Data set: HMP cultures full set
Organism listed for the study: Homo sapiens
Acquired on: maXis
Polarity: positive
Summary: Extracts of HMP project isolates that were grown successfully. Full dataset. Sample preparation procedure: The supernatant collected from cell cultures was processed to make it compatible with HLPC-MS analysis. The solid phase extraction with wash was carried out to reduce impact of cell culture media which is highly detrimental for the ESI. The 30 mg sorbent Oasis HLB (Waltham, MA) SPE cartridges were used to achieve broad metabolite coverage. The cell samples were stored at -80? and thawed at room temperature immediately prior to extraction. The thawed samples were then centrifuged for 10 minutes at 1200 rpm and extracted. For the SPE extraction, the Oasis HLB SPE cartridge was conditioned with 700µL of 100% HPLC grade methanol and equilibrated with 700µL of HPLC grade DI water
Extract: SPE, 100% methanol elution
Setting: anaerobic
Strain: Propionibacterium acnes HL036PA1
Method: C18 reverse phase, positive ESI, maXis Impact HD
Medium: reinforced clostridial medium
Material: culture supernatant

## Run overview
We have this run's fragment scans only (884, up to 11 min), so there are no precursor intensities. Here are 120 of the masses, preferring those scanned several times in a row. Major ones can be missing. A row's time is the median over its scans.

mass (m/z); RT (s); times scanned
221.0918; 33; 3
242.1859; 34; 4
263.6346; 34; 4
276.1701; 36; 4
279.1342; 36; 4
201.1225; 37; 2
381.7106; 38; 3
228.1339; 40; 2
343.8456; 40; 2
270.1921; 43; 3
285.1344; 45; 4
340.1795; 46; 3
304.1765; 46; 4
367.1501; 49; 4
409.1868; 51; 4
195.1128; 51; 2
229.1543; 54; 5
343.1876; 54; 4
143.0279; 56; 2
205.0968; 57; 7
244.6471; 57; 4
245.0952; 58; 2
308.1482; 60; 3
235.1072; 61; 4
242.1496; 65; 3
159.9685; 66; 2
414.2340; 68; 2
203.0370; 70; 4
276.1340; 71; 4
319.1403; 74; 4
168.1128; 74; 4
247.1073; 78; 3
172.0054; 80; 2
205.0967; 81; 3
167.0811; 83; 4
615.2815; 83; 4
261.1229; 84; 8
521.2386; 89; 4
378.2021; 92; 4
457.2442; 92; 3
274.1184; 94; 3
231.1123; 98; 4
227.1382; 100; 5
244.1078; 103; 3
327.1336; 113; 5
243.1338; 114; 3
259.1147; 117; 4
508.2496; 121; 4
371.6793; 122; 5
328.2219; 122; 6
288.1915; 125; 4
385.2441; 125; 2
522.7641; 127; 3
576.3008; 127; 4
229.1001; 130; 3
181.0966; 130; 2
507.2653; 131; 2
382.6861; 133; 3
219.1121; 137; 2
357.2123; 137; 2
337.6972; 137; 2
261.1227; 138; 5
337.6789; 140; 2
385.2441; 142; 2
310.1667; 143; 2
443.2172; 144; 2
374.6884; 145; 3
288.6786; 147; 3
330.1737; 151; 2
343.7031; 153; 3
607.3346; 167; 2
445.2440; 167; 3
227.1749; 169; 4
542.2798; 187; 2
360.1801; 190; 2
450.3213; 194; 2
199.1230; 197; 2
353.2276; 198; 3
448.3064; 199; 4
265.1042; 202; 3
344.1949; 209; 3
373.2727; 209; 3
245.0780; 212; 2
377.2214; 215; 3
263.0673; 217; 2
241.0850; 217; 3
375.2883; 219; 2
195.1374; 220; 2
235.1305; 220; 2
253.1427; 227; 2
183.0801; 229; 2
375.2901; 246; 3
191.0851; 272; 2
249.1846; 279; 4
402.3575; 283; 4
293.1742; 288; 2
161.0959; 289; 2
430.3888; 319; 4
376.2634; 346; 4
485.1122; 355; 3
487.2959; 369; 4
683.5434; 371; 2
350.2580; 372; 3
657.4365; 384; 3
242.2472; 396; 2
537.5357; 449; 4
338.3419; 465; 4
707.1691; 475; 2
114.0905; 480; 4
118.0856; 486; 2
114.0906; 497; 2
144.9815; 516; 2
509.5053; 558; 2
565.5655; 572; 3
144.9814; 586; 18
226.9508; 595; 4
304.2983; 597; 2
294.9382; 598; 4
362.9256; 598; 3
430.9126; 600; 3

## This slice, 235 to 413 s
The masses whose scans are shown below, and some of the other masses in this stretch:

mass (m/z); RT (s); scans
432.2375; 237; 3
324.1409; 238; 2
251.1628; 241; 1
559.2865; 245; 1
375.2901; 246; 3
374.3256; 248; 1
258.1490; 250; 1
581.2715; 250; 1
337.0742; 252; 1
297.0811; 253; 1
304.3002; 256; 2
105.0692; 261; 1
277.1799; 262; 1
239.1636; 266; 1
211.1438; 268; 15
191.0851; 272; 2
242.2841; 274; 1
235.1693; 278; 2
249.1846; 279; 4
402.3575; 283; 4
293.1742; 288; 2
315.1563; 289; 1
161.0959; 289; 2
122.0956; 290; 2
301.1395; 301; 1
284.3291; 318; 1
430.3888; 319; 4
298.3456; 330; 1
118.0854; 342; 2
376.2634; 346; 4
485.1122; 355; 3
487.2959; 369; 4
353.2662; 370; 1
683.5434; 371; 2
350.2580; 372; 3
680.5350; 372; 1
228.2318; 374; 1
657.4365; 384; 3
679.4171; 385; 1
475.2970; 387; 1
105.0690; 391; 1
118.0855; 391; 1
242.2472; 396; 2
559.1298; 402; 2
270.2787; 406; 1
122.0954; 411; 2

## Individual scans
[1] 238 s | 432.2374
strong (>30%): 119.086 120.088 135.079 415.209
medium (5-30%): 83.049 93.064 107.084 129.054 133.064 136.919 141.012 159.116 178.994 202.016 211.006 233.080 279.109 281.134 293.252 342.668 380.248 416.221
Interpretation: Composition C24H34NO6+; not identified further.
Peaks:
- 415.209 = C24H31O6+ (NH3 lost)
- 233.080 = C13H13O4+
- 159.116 = C12H15+
- 135.079 = C9H11O+
- 133.064 = C9H9O+
- 129.054 = C6H9O3+
- 119.086 = C9H11+
- 107.084 = C8H11+
- 83.049 = C5H7O+

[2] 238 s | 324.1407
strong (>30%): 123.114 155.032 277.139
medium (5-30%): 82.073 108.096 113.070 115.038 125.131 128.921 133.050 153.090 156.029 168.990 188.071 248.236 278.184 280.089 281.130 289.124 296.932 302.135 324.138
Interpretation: Ion C14H23NNaO6+, likely [M+Na]+ of C14H23NO6; structure open. Class: Fatty Acyls. A better scan would help confirm this.
Peaks:
- 324.138 = C14H23NNaO6+ (precursor)
- 188.071 = C11H10NO2+
- 156.029 = C6H6NO4+
- 155.032 = C7H7O4+
- 153.090 = C9H13O2+
- 125.131 = C9H17+
- 115.038 = C5H7O3+

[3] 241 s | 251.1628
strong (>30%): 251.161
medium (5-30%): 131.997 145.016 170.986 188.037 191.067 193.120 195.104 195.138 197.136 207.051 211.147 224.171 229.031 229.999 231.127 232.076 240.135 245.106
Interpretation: Ion formula probably C13H24NaO3+. This ion alone may not settle the call.

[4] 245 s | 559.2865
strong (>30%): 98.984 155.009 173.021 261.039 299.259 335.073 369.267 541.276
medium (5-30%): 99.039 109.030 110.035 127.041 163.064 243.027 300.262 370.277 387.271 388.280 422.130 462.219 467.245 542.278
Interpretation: Likely the lipid LPI 15:0 (C24H47O12P, [M+H]+).
Peaks:
- 541.276 = C24H46O11P+ (H2O lost)
- 387.271 = C21H39O6+
- 335.073 = C9H20O11P+
- 299.259 = C18H35O3+
- 261.039 = C13H9O6+
- 173.021 = C3H10O6P+
- 155.009 = C3H8O5P+
- 98.984 = H4O4P+

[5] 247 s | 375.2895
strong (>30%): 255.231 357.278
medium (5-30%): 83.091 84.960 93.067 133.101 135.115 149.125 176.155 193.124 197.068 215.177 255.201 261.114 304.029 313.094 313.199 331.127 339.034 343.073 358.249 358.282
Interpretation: Composition C24H39O3+; not identified further.

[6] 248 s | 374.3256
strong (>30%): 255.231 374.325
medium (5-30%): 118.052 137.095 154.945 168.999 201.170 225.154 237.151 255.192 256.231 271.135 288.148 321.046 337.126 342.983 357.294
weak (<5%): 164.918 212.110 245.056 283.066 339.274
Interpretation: Ion formula probably C21H44NO4+.
Peaks:
- 374.325 = C21H44NO4+ (precursor)
- 255.231 = C16H31O2+
- 137.095 = C9H13O+

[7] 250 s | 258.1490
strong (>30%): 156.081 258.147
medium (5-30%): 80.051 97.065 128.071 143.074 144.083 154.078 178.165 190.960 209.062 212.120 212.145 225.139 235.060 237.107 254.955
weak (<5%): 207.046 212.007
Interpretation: Ion C16H20NO2+, likely [M+H]+ of C16H19NO2; structure open.

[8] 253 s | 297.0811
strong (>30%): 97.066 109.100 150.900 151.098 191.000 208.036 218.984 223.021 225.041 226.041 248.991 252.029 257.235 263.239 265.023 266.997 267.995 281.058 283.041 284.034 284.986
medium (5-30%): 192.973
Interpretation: Ion formula probably C12H13F3N2NaO2+. A better scan would help confirm this. Much of the strong signal is not assigned to this ion.

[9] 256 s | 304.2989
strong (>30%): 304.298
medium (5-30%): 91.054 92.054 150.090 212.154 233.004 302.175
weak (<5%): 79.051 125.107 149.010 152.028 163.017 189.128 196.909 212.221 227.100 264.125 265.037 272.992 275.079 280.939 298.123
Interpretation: Composition C21H38N+; not identified further. A better scan would help confirm this.

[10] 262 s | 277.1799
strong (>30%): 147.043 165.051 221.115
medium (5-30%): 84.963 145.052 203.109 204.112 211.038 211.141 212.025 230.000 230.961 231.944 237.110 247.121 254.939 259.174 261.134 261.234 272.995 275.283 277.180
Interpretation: Ion formula probably C17H25O3+. Much of the strong signal is not assigned to this ion.

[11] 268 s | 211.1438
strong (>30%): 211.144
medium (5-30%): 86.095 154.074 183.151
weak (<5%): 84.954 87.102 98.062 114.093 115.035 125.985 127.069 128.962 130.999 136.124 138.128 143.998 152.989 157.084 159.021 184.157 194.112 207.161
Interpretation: [M+H]+ of C11H18N2O2; a weak lead is Cyclo(proline-leucine), CC(C)CC1NC(=O)C2CCCN2C1=O or something close to it.

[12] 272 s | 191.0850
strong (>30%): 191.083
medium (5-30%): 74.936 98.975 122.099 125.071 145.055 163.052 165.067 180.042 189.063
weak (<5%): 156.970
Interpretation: Ion formula probably C15H11+. A better scan would help confirm this.

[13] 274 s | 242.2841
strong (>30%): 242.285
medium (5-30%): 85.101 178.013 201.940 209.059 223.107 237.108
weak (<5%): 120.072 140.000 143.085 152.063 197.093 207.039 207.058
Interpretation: Composition C16H36N+; not identified further.

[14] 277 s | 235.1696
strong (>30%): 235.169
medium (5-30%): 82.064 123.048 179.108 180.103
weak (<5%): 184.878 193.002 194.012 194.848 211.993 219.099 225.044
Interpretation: Ion C15H23O2+, likely [M+H]+ of C15H22O2; structure open.

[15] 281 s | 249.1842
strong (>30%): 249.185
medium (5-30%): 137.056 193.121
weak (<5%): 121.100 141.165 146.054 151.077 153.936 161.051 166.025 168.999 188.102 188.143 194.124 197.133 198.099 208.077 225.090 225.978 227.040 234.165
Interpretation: Ion formula probably C16H25O2+.

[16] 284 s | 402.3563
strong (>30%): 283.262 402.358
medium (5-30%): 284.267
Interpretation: [M]+ of C23H48NO4; a weak lead is 2-hexadecanoyloxyethyl-bis(2-hydroxyethyl)-methylazanium, CCCCCCCCCCCCCCCC(=O)OCC[N+](C)(CCO)CCO or something close to it. A better scan would help confirm this.
Peaks:
- 402.358 = C23H48NO4+ (precursor)
- 283.262 = C18H35O2+

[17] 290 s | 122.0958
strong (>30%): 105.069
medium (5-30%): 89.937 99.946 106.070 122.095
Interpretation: Composition C8H12N+; not identified further. Class: Benzene and substituted derivatives.
Peaks:
- 122.095 = C8H12N+ (precursor)
- 105.069 = C8H9+ (NH3 lost)

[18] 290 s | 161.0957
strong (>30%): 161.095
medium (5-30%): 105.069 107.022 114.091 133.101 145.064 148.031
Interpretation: Composition C11H13O+; not identified further.
Chance of each structure for C11H12O [M+H]+:
- tetracyclo[5.3.1.02,4.08,10]undec-5-en-11-one, O=C1C2C=CC3CC3C1C1CC21: 26%
- 4-propa-1,2-dienylocta-1,4,6-trien-3-one, C=C=CC(=CC=CC)C(=O)C=C: 9%
- 8-methyldeca-3,5,7-trien-9-yn-2-one, C#CC(C)=CC=CC=CC(C)=O: 5%
- none of these: 60%
Peaks:
- 161.095 = C11H13O+ (precursor)
- 145.064 = C10H9O+ (CH4 lost)
- 133.101 = C10H13+ (CO lost)
- 105.069 = C8H9+ (C3H4O lost)

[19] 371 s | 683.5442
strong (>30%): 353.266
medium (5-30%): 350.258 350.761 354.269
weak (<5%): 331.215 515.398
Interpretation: Composition C38H76NaO8+; not identified further.

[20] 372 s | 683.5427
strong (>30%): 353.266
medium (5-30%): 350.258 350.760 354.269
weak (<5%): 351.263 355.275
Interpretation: Composition C38H76NaO8+; not identified further.

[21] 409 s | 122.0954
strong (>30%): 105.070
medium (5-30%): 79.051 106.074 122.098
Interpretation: Composition C8H12N+; not identified further. Class: Benzene and substituted derivatives.
Peaks:
- 105.070 = C8H9+ (NH3 lost)

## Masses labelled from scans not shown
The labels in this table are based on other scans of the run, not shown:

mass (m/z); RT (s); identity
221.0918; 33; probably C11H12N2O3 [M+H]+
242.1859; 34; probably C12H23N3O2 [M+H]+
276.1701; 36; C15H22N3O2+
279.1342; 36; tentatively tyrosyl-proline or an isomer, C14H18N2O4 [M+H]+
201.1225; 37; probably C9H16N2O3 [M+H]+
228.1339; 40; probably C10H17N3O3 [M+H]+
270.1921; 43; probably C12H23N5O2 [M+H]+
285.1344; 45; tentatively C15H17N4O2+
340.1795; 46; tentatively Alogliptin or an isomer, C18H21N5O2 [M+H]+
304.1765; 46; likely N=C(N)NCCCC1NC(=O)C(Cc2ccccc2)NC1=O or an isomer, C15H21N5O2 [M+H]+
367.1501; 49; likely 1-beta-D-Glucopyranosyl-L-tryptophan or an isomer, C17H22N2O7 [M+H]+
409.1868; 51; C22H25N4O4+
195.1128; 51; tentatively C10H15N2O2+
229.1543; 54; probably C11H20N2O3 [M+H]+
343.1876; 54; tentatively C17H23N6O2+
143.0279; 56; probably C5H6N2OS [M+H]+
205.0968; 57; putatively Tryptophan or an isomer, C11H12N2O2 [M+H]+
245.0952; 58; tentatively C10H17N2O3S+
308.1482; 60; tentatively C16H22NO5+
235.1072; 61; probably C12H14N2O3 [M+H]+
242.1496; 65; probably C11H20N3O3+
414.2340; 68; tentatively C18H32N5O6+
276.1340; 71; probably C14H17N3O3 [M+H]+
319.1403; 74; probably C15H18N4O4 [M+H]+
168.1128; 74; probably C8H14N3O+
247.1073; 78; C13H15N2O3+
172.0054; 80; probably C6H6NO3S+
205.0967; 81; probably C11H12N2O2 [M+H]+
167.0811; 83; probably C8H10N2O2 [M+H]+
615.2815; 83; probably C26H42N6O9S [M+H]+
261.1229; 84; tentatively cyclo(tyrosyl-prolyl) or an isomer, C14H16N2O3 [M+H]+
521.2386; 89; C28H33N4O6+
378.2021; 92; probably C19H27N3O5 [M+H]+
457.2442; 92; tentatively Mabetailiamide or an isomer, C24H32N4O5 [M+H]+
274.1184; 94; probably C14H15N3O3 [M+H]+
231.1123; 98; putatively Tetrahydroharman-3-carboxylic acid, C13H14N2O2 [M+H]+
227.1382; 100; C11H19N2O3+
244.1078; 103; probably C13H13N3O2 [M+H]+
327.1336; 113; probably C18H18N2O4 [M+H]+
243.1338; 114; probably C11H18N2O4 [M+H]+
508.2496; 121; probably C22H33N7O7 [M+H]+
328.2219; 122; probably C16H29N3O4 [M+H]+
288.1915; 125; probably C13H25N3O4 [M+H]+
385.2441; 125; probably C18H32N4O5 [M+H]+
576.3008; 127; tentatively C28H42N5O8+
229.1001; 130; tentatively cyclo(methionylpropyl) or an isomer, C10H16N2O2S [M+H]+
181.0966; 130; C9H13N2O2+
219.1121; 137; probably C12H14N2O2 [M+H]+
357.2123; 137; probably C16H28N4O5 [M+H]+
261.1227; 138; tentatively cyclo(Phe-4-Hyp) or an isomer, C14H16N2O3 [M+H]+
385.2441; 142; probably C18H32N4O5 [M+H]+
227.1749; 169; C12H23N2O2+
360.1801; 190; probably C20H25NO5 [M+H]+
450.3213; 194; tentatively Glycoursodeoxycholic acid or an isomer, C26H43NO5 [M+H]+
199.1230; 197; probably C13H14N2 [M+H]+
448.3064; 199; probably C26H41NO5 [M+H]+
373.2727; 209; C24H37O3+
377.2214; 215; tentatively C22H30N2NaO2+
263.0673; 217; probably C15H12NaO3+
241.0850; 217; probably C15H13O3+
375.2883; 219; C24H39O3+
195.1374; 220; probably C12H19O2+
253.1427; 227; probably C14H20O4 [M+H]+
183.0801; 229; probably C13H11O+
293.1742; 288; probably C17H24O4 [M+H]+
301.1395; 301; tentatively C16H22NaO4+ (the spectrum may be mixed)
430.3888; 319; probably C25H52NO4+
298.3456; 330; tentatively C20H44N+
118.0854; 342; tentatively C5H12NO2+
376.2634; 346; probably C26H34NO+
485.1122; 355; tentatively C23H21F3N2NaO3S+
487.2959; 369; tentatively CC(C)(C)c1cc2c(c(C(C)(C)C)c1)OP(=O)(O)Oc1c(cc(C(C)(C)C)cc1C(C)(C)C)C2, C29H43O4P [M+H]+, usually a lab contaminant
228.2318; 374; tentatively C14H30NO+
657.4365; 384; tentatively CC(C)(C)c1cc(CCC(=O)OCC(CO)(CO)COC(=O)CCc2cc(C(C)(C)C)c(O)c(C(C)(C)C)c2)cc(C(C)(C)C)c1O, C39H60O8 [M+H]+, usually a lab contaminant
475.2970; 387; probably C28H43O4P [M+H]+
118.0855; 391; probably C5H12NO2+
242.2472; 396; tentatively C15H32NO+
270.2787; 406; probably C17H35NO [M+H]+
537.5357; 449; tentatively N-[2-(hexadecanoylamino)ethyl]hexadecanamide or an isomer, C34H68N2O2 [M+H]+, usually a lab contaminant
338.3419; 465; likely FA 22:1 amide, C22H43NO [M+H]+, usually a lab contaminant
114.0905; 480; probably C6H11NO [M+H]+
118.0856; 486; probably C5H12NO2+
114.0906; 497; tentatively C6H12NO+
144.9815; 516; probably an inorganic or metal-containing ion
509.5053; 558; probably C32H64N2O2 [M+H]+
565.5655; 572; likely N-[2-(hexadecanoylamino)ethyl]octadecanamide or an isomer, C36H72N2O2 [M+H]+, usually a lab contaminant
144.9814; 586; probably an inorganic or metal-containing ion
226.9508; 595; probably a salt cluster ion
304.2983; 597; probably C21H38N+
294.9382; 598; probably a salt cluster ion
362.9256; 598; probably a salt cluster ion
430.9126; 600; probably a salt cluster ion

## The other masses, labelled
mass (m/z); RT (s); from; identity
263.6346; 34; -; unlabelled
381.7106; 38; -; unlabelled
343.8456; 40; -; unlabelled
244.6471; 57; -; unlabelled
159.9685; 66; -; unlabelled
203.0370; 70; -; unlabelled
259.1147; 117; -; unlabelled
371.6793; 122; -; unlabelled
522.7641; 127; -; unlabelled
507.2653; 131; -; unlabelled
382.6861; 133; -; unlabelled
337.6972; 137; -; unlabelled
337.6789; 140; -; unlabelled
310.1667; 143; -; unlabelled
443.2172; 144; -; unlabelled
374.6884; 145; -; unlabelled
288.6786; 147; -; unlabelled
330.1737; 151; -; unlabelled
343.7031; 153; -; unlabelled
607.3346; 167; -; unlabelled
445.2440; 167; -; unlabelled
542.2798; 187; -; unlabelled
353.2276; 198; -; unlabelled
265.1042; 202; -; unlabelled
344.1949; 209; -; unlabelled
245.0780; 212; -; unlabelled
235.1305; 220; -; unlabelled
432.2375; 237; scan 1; C24H34NO6+
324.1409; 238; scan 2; probably C14H23NO6 [M+Na]+
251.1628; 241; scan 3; tentatively C13H24NaO3+
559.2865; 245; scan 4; likely LPI 15:0, C24H47O12P [M+H]+
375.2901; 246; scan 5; probably C24H39O3+
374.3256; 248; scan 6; tentatively C21H44NO4+
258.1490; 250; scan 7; probably C16H19NO2 [M+H]+
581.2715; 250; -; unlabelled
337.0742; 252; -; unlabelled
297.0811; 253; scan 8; tentatively C12H13F3N2NaO2+ (the spectrum may be mixed)
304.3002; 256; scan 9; probably C21H38N+
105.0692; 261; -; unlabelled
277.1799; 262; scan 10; tentatively C17H25O3+ (the spectrum may be mixed)
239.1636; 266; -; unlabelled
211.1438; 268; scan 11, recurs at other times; tentatively Cyclo(proline-leucine) or an isomer, C11H18N2O2 [M+H]+ (perhaps background, or a peak's tail)
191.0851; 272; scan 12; tentatively C15H11+
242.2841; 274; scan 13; probably C16H36N+
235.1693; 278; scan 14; probably C15H22O2 [M+H]+
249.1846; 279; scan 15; tentatively C16H25O2+
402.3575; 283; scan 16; tentatively 2-hexadecanoyloxyethyl-bis(2-hydroxyethyl)-methylazanium or an isomer, C23H48NO4 [M]+, usually a lab contaminant
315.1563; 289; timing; probably [M+Na]+ of the molecule that gives 293.1742 (C17H24O4)
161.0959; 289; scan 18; C11H13O+
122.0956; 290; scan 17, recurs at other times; C8H12N+ (perhaps background, or a peak's tail)
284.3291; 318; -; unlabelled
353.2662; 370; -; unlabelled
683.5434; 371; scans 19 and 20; C38H76NaO8+
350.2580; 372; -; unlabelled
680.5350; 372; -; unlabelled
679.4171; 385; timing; probably [M+Na]+ of the molecule that gives 657.4365 (C39H60O8), usually a lab contaminant
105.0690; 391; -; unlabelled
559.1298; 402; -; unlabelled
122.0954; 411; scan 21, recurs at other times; C8H12N+ (perhaps background, or a peak's tail)
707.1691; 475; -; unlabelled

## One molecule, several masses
- At 288 s, 2 masses probably come from one molecule, C17H24O4: 293.1742 [M+H]+ and 315.1563 [M+Na]+.
- At 384 s, 2 masses probably come from one molecule, tentatively CC(C)(C)c1cc(CCC(=O)OCC(CO)(CO)COC(=O)CCc2cc(C(C)(C)C)c(O)c(C(C)(C)C)c2)cc(C(C)(C)C)c1O (C39H60O8), usually a lab contaminant: 657.4365 [M+H]+ and 679.4171 [M+Na]+.